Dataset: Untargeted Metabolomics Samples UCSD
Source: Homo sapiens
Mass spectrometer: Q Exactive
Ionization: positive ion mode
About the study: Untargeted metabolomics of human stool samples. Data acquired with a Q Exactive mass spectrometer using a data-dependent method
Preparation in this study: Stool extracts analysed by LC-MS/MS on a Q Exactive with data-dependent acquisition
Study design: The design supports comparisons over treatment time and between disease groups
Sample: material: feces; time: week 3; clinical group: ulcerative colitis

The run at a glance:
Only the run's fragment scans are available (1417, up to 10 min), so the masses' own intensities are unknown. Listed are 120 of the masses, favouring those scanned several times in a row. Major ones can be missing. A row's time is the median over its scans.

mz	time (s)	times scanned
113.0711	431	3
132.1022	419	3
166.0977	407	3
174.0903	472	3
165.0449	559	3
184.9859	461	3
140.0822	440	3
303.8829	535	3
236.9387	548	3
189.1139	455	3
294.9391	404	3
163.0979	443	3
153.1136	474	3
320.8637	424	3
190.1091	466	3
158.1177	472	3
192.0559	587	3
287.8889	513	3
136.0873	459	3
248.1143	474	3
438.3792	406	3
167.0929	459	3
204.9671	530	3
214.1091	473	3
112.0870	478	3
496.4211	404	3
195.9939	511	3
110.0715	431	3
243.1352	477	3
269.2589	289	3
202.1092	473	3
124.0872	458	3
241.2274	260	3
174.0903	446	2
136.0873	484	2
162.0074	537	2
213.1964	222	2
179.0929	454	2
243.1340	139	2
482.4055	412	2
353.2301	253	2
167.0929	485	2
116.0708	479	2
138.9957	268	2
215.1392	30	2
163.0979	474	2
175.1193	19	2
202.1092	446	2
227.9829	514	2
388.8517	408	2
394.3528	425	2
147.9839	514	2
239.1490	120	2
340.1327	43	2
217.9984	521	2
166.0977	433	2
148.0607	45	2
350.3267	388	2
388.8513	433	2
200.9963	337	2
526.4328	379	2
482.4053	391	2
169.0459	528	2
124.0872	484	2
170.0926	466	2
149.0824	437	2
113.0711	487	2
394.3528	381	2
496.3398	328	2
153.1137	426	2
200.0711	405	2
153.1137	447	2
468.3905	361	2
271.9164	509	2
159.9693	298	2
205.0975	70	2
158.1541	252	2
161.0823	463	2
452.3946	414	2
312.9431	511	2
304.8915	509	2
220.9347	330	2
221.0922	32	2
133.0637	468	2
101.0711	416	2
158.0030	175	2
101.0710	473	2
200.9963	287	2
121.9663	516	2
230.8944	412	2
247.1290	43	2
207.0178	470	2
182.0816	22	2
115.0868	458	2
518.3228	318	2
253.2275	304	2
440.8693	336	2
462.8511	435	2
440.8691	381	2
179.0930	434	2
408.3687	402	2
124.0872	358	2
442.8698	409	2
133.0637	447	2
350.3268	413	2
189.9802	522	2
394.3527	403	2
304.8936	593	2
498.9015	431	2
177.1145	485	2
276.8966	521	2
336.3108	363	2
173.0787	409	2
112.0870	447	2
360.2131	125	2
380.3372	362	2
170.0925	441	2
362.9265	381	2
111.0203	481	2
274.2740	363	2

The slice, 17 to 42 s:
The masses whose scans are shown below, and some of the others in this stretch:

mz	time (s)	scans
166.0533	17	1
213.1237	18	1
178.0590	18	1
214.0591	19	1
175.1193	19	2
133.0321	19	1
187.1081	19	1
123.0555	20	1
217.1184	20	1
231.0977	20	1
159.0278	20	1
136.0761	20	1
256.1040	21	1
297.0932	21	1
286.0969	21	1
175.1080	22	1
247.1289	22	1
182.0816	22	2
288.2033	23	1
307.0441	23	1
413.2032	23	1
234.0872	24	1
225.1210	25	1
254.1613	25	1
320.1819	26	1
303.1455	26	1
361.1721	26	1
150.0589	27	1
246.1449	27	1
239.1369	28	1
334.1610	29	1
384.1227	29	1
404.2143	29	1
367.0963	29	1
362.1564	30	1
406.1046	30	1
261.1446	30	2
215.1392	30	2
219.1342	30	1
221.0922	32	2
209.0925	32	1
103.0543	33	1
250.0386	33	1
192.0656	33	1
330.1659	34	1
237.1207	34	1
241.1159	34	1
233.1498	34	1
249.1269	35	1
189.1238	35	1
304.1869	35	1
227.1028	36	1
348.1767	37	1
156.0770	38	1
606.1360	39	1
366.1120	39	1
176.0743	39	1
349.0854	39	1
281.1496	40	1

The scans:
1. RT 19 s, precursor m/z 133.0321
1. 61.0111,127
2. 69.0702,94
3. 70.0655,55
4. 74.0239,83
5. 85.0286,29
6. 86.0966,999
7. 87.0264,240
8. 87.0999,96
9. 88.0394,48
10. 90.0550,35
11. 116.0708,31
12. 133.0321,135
Mass differences fit CH2O2 to 87.0264. Fragments with one fitting formula: 69.0702 C5H9+. Formula: undetermined. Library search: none.

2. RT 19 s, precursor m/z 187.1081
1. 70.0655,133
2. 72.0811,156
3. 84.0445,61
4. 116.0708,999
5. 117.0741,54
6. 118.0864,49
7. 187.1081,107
Likely formula C8H14N2O3 ([M+H]+, ion C8H15N2O3+).
Structure candidates for C8H14N2O3 [M+H]+, most likely first: Alanyl-proline, CC(N)C(=O)N1CCCC1C(=O)O (0.30) | 1-[2-(methylamino)acetyl]pyrrolidine-2-carboxylic acid, CNCC(=O)N1CCCC1C(=O)O (0.03) | other (0.67)
Peak formulas, by exact mass: 70.0655 = C4H8N+ | 72.0811 = C4H10N+ | 84.0445 = C4H6NO+ | 116.0708 = C5H10NO2+ (C3H5NO lost) | 118.0864 = C5H12NO2+ (C3H3NO lost) | 187.1081 = precursor

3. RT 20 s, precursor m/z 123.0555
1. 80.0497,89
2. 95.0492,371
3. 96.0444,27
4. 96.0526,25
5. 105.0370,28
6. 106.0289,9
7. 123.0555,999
Ion formula C6H7N2O+; adduct and structure open.

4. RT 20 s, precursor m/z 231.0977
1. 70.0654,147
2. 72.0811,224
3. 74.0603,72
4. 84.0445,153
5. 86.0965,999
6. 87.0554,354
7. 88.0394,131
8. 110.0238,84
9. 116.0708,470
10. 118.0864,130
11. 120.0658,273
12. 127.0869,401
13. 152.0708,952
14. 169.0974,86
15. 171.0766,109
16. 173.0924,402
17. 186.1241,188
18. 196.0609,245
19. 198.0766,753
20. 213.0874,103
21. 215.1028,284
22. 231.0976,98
[M+H]+ of C9H14N2O5; a weak lead is Aspartyl-proline, NC(CC(=O)O)C(=O)N1CCCC1C(=O)O or something close to it.
Peak formulas, by exact mass: 70.0654 = C4H8N+ | 72.0811 = C4H10N+ | 74.0603 = C3H8NO+ | 84.0445 = C4H6NO+ | 86.0965 = C5H12N+ | 87.0554 = C3H7N2O+ | 88.0394 = C3H6NO2+ | 110.0238 = C5H4NO2+ | 116.0708 = C5H10NO2+ | 118.0864 = C5H12NO2+ | 120.0658 = C4H10NO3+ | 127.0869 = C6H11N2O+ | 152.0708 = C8H10NO2+ (CH5NO3 lost) | 169.0974 = C8H13N2O2+ (CH2O3 lost) | 171.0766 = C7H11N2O3+ (C2H4O2 lost) | 173.0924 = C7H13N2O3+ (C2H2O2 lost) | 196.0609 = C9H10NO4+ (H2O + NH3 lost) | 213.0874 = C9H13N2O4+ (H2O lost) | 231.0976 = precursor

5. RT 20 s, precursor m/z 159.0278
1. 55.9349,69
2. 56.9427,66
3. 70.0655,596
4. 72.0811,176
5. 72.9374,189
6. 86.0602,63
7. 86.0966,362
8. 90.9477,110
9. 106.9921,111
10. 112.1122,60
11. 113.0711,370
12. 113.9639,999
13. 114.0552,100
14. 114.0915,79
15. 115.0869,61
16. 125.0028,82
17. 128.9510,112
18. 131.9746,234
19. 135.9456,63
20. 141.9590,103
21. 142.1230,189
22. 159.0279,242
Reads as inorganic or metal-containing ion. This scan alone may not settle the call.

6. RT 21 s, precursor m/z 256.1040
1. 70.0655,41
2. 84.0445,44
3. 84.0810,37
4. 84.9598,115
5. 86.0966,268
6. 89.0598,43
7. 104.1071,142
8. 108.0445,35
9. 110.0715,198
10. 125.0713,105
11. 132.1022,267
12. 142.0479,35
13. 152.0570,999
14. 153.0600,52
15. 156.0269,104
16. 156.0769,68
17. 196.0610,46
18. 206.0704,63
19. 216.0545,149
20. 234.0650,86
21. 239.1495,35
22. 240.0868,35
Likely ganciclovir, Nc1nc2c(ncn2COC(CO)CO)c(=O)[nH]1 (C9H13N5O4, [M+H]+). Class: Imidazopyrimidines.
Structure candidates for C9H13N5O4 [M+H]+, most likely first: ganciclovir, Nc1nc2c(ncn2COC(CO)CO)c(=O)[nH]1 (0.73) | 2-amino-9-(2,3-dihydroxypropoxymethyl)-1H-purin-6-one, Nc1nc2c(ncn2COCC(O)CO)c(=O)[nH]1 (0.03) | CC(O)(CO)OCn1cnc2c(=O)[nH]c(N)nc21 (0.03) | other (0.21)
Peak formulas, by exact mass: 70.0655 = C4H8N+ | 84.0445 = C4H6NO+ | 86.0966 = C5H12N+ | 89.0598 = C4H9O2+ | 110.0715 = C5H8N3+ | 125.0713 = C6H9N2O+ | 132.1022 = C6H14NO2+ | 152.0570 = C5H6N5O+ protonated guanine | 156.0769 = C6H10N3O2+

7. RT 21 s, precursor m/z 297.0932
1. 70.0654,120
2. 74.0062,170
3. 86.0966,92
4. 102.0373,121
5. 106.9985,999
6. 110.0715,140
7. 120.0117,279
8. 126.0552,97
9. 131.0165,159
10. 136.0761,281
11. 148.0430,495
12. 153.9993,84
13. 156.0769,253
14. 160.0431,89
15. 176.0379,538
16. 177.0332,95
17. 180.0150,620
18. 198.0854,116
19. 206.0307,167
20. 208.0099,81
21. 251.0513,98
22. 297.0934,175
[M+H]+ of C10H20N2O4S2; best candidate, uncertain: Penicillamine disulfide, CC(C)(SSC(C)(C)C(N)C(=O)O)C(N)C(=O)O.
Structure candidates for C10H20N2O4S2 [M+H]+, most likely first: Penicillamine disulfide, CC(C)(SSC(C)(C)C(N)C(=O)O)C(N)C(=O)O (0.58) | other (0.42)
Peak formulas, by exact mass: 70.0654 = C4H8N+ | 74.0062 = C2H4NS+ | 86.0966 = C5H12N+ | 102.0373 = C4H8NS+ | 106.9985 = C3H7S2+ | 120.0117 = C3H6NO2S+ | 126.0552 = C6H8NO2+ | 131.0165 = C5H7O2S+ | 136.0761 = C8H10NO+ | 148.0430 = C5H10NO2S+ | 153.9993 = C3H8NO2S2+ | 160.0431 = C6H10NO2S+ | 176.0379 = C6H10NO3S+ | 177.0332 = C5H9N2O3S+ | 180.0150 = C5H10NO2S2+ | 206.0307 = C7H12NO2S2+ (C3H9NO2 lost) | 208.0099 = C6H10NO3S2+ (C4H11NO lost) | 251.0513 = C8H15N2O3S2+ (C2H6O lost) | 297.0934 = precursor

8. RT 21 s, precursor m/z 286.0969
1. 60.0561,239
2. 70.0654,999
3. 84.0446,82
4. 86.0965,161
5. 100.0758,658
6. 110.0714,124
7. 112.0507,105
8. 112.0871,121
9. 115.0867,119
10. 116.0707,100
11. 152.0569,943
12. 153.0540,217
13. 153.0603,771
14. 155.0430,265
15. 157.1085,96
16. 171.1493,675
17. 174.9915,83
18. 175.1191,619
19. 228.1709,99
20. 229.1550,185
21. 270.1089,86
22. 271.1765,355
Fragments with one fitting formula: 157.1085 C6H13N4O+, 116.0707 C5H10NO2+, 115.0867 C5H11N2O+, 112.0871 C5H10N3+, 112.0507 C4H6N3O+, 110.0714 C5H8N3+, 100.0758 C5H10NO+, 86.0965 C5H12N+, 84.0446 C4H6NO+, 70.0654 C4H8N+. Formula: undetermined. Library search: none.

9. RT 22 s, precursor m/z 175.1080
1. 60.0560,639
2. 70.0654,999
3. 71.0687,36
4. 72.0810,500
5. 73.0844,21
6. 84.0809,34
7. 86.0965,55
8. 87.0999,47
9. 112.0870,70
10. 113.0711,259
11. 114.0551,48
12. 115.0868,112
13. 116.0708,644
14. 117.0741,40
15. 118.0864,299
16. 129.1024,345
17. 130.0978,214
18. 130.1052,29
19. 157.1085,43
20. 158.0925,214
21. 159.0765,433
Likely formula C7H14N2O3 ([M+H]+, ion C7H15N2O3+).
Structure candidates for C7H14N2O3 [M+H]+, most likely first: Gly-Val, CC(C)C(NC(=O)CN)C(=O)O (0.49) | other (0.51)
Peak formulas, by exact mass: 70.0654 = C4H8N+ | 72.0810 = C4H10N+ | 86.0965 = C5H12N+ (C2H3NO3 lost) | 113.0711 = C5H9N2O+ (C2H6O2 lost) | 114.0551 = C5H8NO2+ (C2H7NO lost) | 115.0868 = C5H11N2O+ (C2H4O2 lost) | 116.0708 = C5H10NO2+ (C2H5NO lost) | 118.0864 = C5H12NO2+ (C2H3NO lost) | 129.1024 = C6H13N2O+ (CH2O2 lost) | 159.0765 = C6H11N2O3+ (CH4 lost)

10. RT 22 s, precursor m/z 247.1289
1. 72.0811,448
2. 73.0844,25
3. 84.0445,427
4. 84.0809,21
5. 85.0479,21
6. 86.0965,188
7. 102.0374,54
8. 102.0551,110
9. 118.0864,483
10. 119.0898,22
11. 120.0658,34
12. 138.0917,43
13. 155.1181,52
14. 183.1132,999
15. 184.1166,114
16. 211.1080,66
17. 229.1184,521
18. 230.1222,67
[M+H]+ of C10H18N2O5; a weak lead is H-glu-val-oh, CC(C)C(NC(=O)C(N)CCC(=O)O)C(=O)O or something close to it.
Peak formulas, by exact mass: 72.0811 = C4H10N+ | 84.0445 = C4H6NO+ | 86.0965 = C5H12N+ | 102.0551 = C4H8NO2+ | 118.0864 = C5H12NO2+ | 138.0917 = C8H12NO+ | 155.1181 = C8H15N2O+ (C2H4O4 lost) | 183.1132 = C9H15N2O2+ (CH2O2 + H2O lost) | 211.1080 = C10H15N2O3+ (2 H2O lost) | 229.1184 = C10H17N2O4+ (H2O lost)

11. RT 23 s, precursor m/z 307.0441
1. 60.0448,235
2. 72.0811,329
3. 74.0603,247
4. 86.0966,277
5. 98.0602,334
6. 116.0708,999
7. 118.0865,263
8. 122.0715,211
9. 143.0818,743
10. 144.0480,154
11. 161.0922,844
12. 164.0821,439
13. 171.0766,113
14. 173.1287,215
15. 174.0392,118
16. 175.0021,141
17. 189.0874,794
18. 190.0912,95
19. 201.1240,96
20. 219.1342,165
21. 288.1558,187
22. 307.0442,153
Best ion formula, uncertain: C10H12KN4O5+. This ion alone may not settle the call.
Peak formulas, by exact mass: 60.0448 = C2H6NO+ | 72.0811 = C4H10N+ | 74.0603 = C3H8NO+ | 98.0602 = C5H8NO+ | 116.0708 = C5H10NO2+ | 122.0715 = C6H8N3+ | 143.0818 = C6H11N2O2+ | 164.0821 = C8H10N3O+ | 171.0766 = C7H11N2O3+ | 174.0392 = C6H8NO5+ | 175.0021 = C5H4KN4O+ | 307.0442 = precursor

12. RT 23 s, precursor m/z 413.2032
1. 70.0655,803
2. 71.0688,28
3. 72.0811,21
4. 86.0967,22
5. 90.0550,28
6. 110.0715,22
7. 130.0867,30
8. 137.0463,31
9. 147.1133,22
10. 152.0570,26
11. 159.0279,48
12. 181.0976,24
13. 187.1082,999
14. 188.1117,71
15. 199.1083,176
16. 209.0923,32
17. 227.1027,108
Likely formula C18H28N4O7 ([M+H]+, ion C18H29N4O7+).
Structure candidates for C18H28N4O7 [M+H]+, most likely first: CC(NC(=O)C1CCCN1C(=O)C(CCC(=O)O)NC(=O)C1CCCN1)C(=O)O (in silico) (0.20) | other (0.80)
Peak formulas, by exact mass: 70.0655 = C4H8N+ | 187.1082 = C8H15N2O3+ | 199.1083 = C9H15N2O3+ | 227.1027 = C10H15N2O4+

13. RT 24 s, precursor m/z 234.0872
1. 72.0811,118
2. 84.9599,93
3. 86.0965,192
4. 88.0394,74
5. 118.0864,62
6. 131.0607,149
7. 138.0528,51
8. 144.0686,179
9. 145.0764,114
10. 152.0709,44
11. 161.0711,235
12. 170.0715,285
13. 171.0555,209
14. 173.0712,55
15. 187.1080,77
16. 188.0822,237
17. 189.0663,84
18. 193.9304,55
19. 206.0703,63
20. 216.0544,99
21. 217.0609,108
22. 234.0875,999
Likely formula C11H11N3O3 ([M+H]+, ion C11H12N3O3+).
Structure candidates for C11H11N3O3 [M+H]+, most likely first: 1-nitroso-tryptophan, NC(Cc1cn(N=O)c2ccccc12)C(=O)O (0.26) | 2-amino-3-hydroxy-3-quinoxalin-2-ylpropanoic acid, NC(C(=O)O)C(O)c1cnc2ccccc2n1 (0.09) | 2-amino-3-(6-imino-7-oxo-1H-indol-3-yl)propanoic acid, N=C1C=Cc2c(CC(N)C(=O)O)c[nH]c2C1=O (0.05) | other (0.60)
Peak formulas, by exact mass: 88.0394 = C3H6NO2+ | 131.0607 = C8H7N2+ | 144.0686 = C9H8N2+• | 145.0764 = C9H9N2+ (C2H3NO3 lost) | 152.0709 = C8H10NO2+ (C3H2N2O lost) | 161.0711 = C9H9N2O+ (C2H3NO2 lost) | 170.0715 = C10H8N3+ (CH2O2 + H2O lost) | 171.0555 = C10H7N2O+ (CH5NO2 lost) | 173.0712 = C10H9N2O+ (CH3NO2 lost) | 188.0822 = C10H10N3O+ (CH2O2 lost) | 189.0663 = C10H9N2O2+ (CH3NO lost) | 217.0609 = C11H9N2O3+ (NH3 lost) | 234.0875 = precursor

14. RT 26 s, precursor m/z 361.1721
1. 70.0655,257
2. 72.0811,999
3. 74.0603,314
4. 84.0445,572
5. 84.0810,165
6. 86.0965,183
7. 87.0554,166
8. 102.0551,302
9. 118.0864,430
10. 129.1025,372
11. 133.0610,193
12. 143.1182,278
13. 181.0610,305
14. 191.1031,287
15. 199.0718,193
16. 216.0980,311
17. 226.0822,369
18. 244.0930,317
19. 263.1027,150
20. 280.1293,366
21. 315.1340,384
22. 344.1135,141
Likely formula C14H24N4O7 ([M+H]+, ion C14H25N4O7+).
Peak formulas, by exact mass: 70.0655 = C4H8N+ | 72.0811 = C4H10N+ | 74.0603 = C3H8NO+ | 84.0445 = C4H6NO+ | 84.0810 = C5H10N+ | 86.0965 = C5H12N+ | 87.0554 = C3H7N2O+ | 102.0551 = C4H8NO2+ | 118.0864 = C5H12NO2+ | 129.1025 = C6H13N2O+ | 133.0610 = C4H9N2O3+ | 143.1182 = C7H15N2O+ | 181.0610 = C8H9N2O3+ | 191.1031 = C7H15N2O4+ | 199.0718 = C8H11N2O4+ | 216.0980 = C8H14N3O4+ | 226.0822 = C9H12N3O4+ | 244.0930 = C9H14N3O5+ | 263.1027 = C13H15N2O4+ | 280.1293 = C13H18N3O4+

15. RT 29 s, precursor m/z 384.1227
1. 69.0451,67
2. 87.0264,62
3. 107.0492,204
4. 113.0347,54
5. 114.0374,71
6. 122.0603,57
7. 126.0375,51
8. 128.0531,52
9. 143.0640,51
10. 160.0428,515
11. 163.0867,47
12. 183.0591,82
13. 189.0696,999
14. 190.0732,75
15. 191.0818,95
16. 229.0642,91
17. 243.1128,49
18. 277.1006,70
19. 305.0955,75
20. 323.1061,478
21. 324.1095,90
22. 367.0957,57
[M+H]+ of C16H21N3O6S; a weak lead is amoxicilloic acid, CC1(C)SC(C(NC(=O)C(N)c2ccc(O)cc2)C(=O)O)NC1C(=O)O or something close to it.
Peak formulas, by exact mass: 69.0451 = C3H5N2+ | 87.0264 = C4H7S+ | 107.0492 = C7H7O+ | 113.0347 = C4H5N2O2+ | 114.0374 = C5H8NS+ | 122.0603 = C7H8NO+ | 126.0375 = C6H8NS+ | 128.0531 = C6H10NS+ | 143.0640 = C6H11N2S+ | 160.0428 = C6H10NO2S+ | 163.0867 = C9H11N2O+ | 183.0591 = C8H11N2OS+ | 191.0818 = C10H11N2O2+ | 229.0642 = C9H13N2O3S+ | 243.1128 = C14H15N2O2+ | 277.1006 = C14H17N2O2S+ | 305.0955 = C15H17N2O3S+ (CH5NO3 lost) | 323.1061 = C15H19N2O4S+ (CH3NO2 lost) | 367.0957 = C16H19N2O6S+ (NH3 lost)

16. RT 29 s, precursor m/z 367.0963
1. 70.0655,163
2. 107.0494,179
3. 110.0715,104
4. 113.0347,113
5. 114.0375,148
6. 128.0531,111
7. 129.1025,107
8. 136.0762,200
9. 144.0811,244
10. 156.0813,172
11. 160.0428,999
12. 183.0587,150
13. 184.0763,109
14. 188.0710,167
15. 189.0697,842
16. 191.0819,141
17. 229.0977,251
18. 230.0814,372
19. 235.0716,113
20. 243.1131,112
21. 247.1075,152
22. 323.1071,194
Appears at about the same time as scan 15, and together they fit one molecule, C16H21N3O6S, as [M+H]+ there and [M+H-NH3]+ here. That would make the ion C16H19N2O6S+.
Peak formulas, by exact mass: 70.0655 = C4H8N+ | 107.0494 = C7H7O+ | 113.0347 = C4H5N2O2+ | 114.0375 = C5H8NS+ | 128.0531 = C6H10NS+ | 129.1025 = C6H13N2O+ | 136.0762 = C8H10NO+ | 144.0811 = C10H10N+ | 156.0813 = C11H10N+ | 160.0428 = C6H10NO2S+ | 183.0587 = C8H11N2OS+ | 184.0763 = C12H10NO+ | 188.0710 = C11H10NO2+ | 191.0819 = C10H11N2O2+ | 229.0977 = C13H13N2O2+ | 230.0814 = C13H12NO3+ | 235.0716 = C11H11N2O4+ | 243.1131 = C14H15N2O2+ | 247.1075 = C13H15N2O3+ | 323.1071 = C15H19N2O4S+ (CO2 lost)

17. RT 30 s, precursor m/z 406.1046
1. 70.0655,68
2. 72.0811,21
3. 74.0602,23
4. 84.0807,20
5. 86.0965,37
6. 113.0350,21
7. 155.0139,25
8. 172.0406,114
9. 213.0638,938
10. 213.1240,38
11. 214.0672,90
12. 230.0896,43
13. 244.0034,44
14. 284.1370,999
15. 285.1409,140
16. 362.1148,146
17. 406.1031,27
Appears at about the same time as scan 15, and together they fit one molecule, C16H21N3O6S, as [M+H]+ there and [M+Na]+ here. That would make the ion C16H21N3NaO6S+.
Structure candidates for C16H21N3O6S [M+Na]+, most likely first: amoxicilloic acid, CC1(C)SC(C(NC(=O)C(N)c2ccc(O)cc2)C(=O)O)NC1C(=O)O (0.45) | other (0.55)
Peak formulas, by exact mass: 70.0655 = C4H8N+ | 172.0406 = C5H11NNaO2S+ | 213.0638 = C10H10N2NaO2+ | 230.0896 = C10H13N3NaO2+ | 284.1370 = C14H19N3NaO2+ | 362.1148 = C15H21N3NaO4S+ (CO2 lost) | 406.1031 = precursor

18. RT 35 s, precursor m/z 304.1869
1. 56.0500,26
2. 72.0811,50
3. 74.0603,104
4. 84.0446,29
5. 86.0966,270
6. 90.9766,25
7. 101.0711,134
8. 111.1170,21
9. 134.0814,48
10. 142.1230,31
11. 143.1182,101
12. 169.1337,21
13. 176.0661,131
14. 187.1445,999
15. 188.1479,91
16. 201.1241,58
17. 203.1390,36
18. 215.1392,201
Likely formula C13H25N3O5 ([M+H]+, ion C13H26N3O5+).
Structure candidates for C13H25N3O5 [M+H]+, most likely first: Thr-Leu-Ala, CC(C)CC(NC(=O)C(N)C(C)O)C(=O)NC(C)C(=O)O (0.29) | Thr-Ile-Ala, CCC(C)C(NC(=O)C(N)C(C)O)C(=O)NC(C)C(=O)O (0.12) | other (0.59)
Peak formulas, by exact mass: 72.0811 = C4H10N+ | 74.0603 = C3H8NO+ | 86.0966 = C5H12N+ | 101.0711 = C4H9N2O+ | 134.0814 = C5H12NO3+ | 143.1182 = C7H15N2O+ | 176.0661 = C5H10N3O4+ | 187.1445 = C9H19N2O2+ | 201.1241 = C9H17N2O3+ | 215.1392 = C10H19N2O3+ (C3H7NO2 lost)

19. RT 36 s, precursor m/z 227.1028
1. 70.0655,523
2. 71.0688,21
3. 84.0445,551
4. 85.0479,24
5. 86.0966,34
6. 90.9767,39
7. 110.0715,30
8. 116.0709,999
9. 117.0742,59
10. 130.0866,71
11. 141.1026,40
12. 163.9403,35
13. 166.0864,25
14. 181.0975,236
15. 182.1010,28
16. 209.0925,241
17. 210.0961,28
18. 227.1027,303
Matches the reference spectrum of PyroGlu-Pro. Formula C10H14N2O4, ion [M+H]+, structure O=C1CCC(C(=O)N2CCCC2C(=O)O)N1.
Peak formulas, by exact mass: 70.0655 = C4H8N+ pyrrolinium (proline/pyrrolidine immonium) | 84.0445 = C4H6NO+ (*C1CCC(=O)N1) | 86.0966 = C5H12N+ | 116.0709 = C5H10NO2+ | 166.0864 = C9H12NO2+ (CH3NO2 lost) | 181.0975 = C9H13N2O2+ (CH2O2 lost) | 209.0925 = C10H13N2O3+ (H2O lost) | 227.1027 = precursor

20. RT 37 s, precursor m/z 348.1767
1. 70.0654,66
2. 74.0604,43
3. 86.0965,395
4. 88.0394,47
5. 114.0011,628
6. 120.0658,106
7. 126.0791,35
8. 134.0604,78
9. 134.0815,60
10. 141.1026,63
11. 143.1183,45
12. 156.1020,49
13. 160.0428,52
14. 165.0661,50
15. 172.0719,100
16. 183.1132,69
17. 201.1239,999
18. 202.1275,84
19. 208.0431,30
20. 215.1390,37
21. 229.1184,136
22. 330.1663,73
Likely formula C14H25N3O7 ([M+H]+, ion C14H26N3O7+).
Structure candidates for C14H25N3O7 [M+H]+, most likely first: Asp-Leu-Thr, CC(C)CC(NC(=O)C(N)CC(=O)O)C(=O)NC(C(=O)O)C(C)O (0.11) | Asp-Ile-Thr, CCC(C)C(NC(=O)C(N)CC(=O)O)C(=O)NC(C(=O)O)C(C)O (0.04) | other (0.85)
Peak formulas, by exact mass: 70.0654 = C4H8N+ | 74.0604 = C3H8NO+ | 86.0965 = C5H12N+ | 88.0394 = C3H6NO2+ | 120.0658 = C4H10NO3+ | 134.0604 = C8H8NO+ | 134.0815 = C5H12NO3+ | 141.1026 = C7H13N2O+ | 143.1183 = C7H15N2O+ | 156.1020 = C8H14NO2+ | 165.0661 = C8H9N2O2+ | 172.0719 = C6H10N3O3+ | 183.1132 = C9H15N2O2+ | 201.1239 = C9H17N2O3+ | 229.1184 = C10H17N2O4+ | 330.1663 = C14H24N3O6+ (H2O lost)

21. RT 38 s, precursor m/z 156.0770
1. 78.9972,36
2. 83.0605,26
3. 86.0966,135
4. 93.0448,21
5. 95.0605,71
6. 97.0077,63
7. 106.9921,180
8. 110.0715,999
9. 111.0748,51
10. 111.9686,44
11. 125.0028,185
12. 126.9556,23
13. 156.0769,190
histidine, NC(Cc1c[nH]cn1)C(=O)O; C6H9N3O2, [M+H]+. No standard was run.
Structure candidates for C6H9N3O2 [M+H]+, most likely first: histidine, NC(Cc1c[nH]cn1)C(=O)O (0.94) | other (0.06)
Peak formulas, by exact mass: 95.0605 = C5H7N2+ (CH3NO2 lost) | 110.0715 = C5H8N3+ histidine immonium | 156.0769 = precursor

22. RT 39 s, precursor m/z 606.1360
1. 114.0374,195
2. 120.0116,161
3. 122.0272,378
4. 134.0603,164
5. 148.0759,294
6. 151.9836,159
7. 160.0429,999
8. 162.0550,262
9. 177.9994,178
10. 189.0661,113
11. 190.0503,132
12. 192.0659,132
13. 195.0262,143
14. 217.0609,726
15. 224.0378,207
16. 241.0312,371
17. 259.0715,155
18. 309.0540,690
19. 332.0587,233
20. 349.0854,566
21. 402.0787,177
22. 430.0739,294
Likely formula C22H31N5O9S3 ([M+H]+, ion C22H32N5O9S3+).
Structure candidates for C22H31N5O9S3 [M+H]+, most likely first: CC1(C)SC(C(NC(=O)C(N)c2ccc(O)cc2)C(=O)NC(CSSCC(N)C(=O)O)C(=O)O)NC1C(=O)O (in silico) (0.21) | other (0.79)
Peak formulas, by exact mass: 114.0374 = C5H8NS+ | 120.0116 = C3H6NO2S+ | 122.0272 = C3H8NO2S+ | 134.0603 = C8H8NO+ | 148.0759 = C9H10NO+ | 160.0429 = C6H10NO2S+ | 162.0550 = C9H8NO2+ | 189.0661 = C10H9N2O2+ | 190.0503 = C10H8NO3+ | 192.0659 = C10H10NO3+ | 224.0378 = C10H10NO3S+ | 402.0787 = C15H20N3O6S2+

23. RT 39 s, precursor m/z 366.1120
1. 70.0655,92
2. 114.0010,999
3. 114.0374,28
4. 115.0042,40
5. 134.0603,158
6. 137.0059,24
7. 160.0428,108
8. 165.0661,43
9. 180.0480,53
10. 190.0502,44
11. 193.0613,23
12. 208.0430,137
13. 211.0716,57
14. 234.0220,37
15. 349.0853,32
C16H19N3O5S, seen as [M+H]+. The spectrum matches Amoxicillin, CC1(C)SC2C(NC(=O)C(N)c3ccc(O)cc3)C(=O)N2C1C(=O)O (MSI level 2).
Peak formulas, by exact mass: 70.0655 = C4H8N+ | 114.0010 = C4H4NOS+ | 134.0603 = C8H8NO+ | 137.0059 = C7H5OS+ | 160.0428 = C6H10NO2S+ | 165.0661 = C8H9N2O2+ (*NC(=O)C(N)c1ccc(O)cc1) | 180.0480 = C9H10NOS+ | 190.0502 = C10H8NO3+ | 193.0613 = C9H9N2O3+ | 208.0430 = C10H10NO2S+ | 211.0716 = C9H11N2O4+ | 234.0220 = C11H8NO3S+ | 349.0853 = C16H17N2O5S+ (NH3 lost)

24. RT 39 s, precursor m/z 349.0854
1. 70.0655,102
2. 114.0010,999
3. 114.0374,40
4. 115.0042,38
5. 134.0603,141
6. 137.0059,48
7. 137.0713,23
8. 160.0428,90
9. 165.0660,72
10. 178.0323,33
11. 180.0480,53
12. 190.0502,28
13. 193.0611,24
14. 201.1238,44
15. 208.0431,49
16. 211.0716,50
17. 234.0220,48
Appears at about the same time as scan 23, and the two masses fit one molecule, C16H19N3O5S, as [M+H]+ there and [M+H-NH3]+ here. That would make the ion C16H17N2O5S+.
Peak formulas, by exact mass: 70.0655 = C4H8N+ | 114.0010 = C4H4NOS+ | 134.0603 = C8H8NO+ | 137.0059 = C7H5OS+ | 160.0428 = C6H10NO2S+ | 165.0660 = C8H9N2O2+ | 180.0480 = C9H10NOS+ | 208.0431 = C10H10NO2S+ | 211.0716 = C9H11N2O4+ | 234.0220 = C11H8NO3S+

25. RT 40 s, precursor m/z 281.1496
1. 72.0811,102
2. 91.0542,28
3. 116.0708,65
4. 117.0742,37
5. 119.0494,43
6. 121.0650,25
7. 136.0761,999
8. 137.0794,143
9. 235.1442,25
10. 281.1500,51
C14H20N2O4, seen as [M+H]+. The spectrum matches Tyrosyl-Valine, C(=O)(O)C(NC(=O)C(N)Cc1ccc(O)cc1)C(C)C (MSI level 2).
Peak formulas, by exact mass: 72.0811 = C4H10N+ valine immonium | 91.0542 = C7H7+ benzyl/tropylium | 116.0708 = C5H10NO2+ (*NC(C(=O)O)C(C)C) | 119.0494 = C8H7O+ | 121.0650 = C8H9O+ | 136.0761 = C8H10NO+ tyrosine immonium | 235.1442 = C13H19N2O2+ (CH2O2 lost) | 281.1500 = precursor

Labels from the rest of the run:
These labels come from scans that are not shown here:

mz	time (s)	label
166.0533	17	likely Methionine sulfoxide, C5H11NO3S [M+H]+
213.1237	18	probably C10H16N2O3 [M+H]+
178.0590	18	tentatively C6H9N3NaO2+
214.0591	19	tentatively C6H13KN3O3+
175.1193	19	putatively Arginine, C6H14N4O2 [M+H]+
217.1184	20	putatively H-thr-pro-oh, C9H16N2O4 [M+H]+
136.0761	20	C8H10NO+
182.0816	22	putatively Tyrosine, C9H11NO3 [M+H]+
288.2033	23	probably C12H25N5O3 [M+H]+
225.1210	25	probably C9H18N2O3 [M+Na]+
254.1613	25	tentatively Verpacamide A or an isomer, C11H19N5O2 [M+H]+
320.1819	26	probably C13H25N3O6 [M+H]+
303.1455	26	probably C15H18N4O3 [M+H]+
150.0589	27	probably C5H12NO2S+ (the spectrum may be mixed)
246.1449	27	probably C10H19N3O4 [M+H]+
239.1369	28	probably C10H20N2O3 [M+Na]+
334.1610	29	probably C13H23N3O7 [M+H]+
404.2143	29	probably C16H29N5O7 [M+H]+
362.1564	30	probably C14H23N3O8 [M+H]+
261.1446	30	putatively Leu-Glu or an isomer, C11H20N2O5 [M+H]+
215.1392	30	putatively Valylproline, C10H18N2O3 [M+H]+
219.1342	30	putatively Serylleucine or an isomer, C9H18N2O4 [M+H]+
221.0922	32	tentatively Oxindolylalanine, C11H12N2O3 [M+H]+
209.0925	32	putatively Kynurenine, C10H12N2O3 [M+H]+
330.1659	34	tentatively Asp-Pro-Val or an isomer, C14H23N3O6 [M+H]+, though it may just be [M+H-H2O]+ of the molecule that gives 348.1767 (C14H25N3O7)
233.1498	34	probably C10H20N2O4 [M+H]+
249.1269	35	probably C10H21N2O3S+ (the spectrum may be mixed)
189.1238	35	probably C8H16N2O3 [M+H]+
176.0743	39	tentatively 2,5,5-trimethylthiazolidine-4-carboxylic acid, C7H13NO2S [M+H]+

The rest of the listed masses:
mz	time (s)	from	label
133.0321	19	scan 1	no label
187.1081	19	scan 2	probably C8H14N2O3 [M+H]+
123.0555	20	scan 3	probably C6H7N2O+
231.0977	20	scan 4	tentatively Aspartyl-proline or an isomer, C9H14N2O5 [M+H]+
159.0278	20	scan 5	probably an inorganic or metal-containing ion
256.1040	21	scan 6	likely ganciclovir, C9H13N5O4 [M+H]+
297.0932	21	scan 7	tentatively Penicillamine disulfide, C10H20N2O4S2 [M+H]+
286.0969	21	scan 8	no label
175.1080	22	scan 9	probably C7H14N2O3 [M+H]+
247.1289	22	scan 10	tentatively H-glu-val-oh or an isomer, C10H18N2O5 [M+H]+
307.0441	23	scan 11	tentatively C10H12KN4O5+
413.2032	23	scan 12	probably C18H28N4O7 [M+H]+
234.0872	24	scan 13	probably C11H11N3O3 [M+H]+
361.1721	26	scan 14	probably C14H24N4O7 [M+H]+
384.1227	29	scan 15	tentatively amoxicilloic acid or an isomer, C16H21N3O6S [M+H]+
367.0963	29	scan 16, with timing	probably [M+H-NH3]+ of the molecule that gives 384.1227 (tentatively amoxicilloic acid or an isomer)
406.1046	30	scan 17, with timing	probably [M+Na]+ of the molecule that gives 384.1227 (tentatively amoxicilloic acid or an isomer)
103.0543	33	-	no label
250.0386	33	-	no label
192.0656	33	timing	probably [M+H-NH3]+ of the molecule that gives 209.0925 (putatively Kynurenine)
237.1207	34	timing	probably [M+Na]+ of the molecule that gives 215.1392 (putatively Valylproline)
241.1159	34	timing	probably [M+Na]+ of the molecule that gives 219.1342 (putatively Serylleucine or an isomer)
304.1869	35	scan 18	probably C13H25N3O5 [M+H]+
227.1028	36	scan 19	putatively PyroGlu-Pro, C10H14N2O4 [M+H]+
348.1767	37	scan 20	probably C14H25N3O7 [M+H]+
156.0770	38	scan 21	histidine, C6H9N3O2 [M+H]+
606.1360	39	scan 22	probably C22H31N5O9S3 [M+H]+
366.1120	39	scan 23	putatively Amoxicillin, C16H19N3O5S [M+H]+
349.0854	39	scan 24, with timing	probably [M+H-NH3]+ of the molecule that gives 366.1120 (putatively Amoxicillin)
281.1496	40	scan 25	putatively Tyrosyl-Valine, C14H20N2O4 [M+H]+

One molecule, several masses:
- At 29 s, 3 masses probably come from one molecule, tentatively amoxicilloic acid or an isomer (C16H21N3O6S): 384.1227 [M+H]+, 406.1046 [M+Na]+ and 367.0963 [M+H-NH3]+.
- At 30 s, 2 masses probably come from one molecule, putatively Valylproline (C10H18N2O3): 215.1392 [M+H]+ and 237.1207 [M+Na]+.
- At 30 s, 2 masses probably come from one molecule, putatively Serylleucine or an isomer (C9H18N2O4): 219.1342 [M+H]+ and 241.1159 [M+Na]+.
- At 32 s, 2 masses probably come from one molecule, putatively Kynurenine (C10H12N2O3): 209.0925 [M+H]+ and 192.0656 [M+H-NH3]+.
- At 39 s, 2 masses probably come from one molecule, putatively Amoxicillin (C16H19N3O5S): 366.1120 [M+H]+ and 349.0854 [M+H-NH3]+.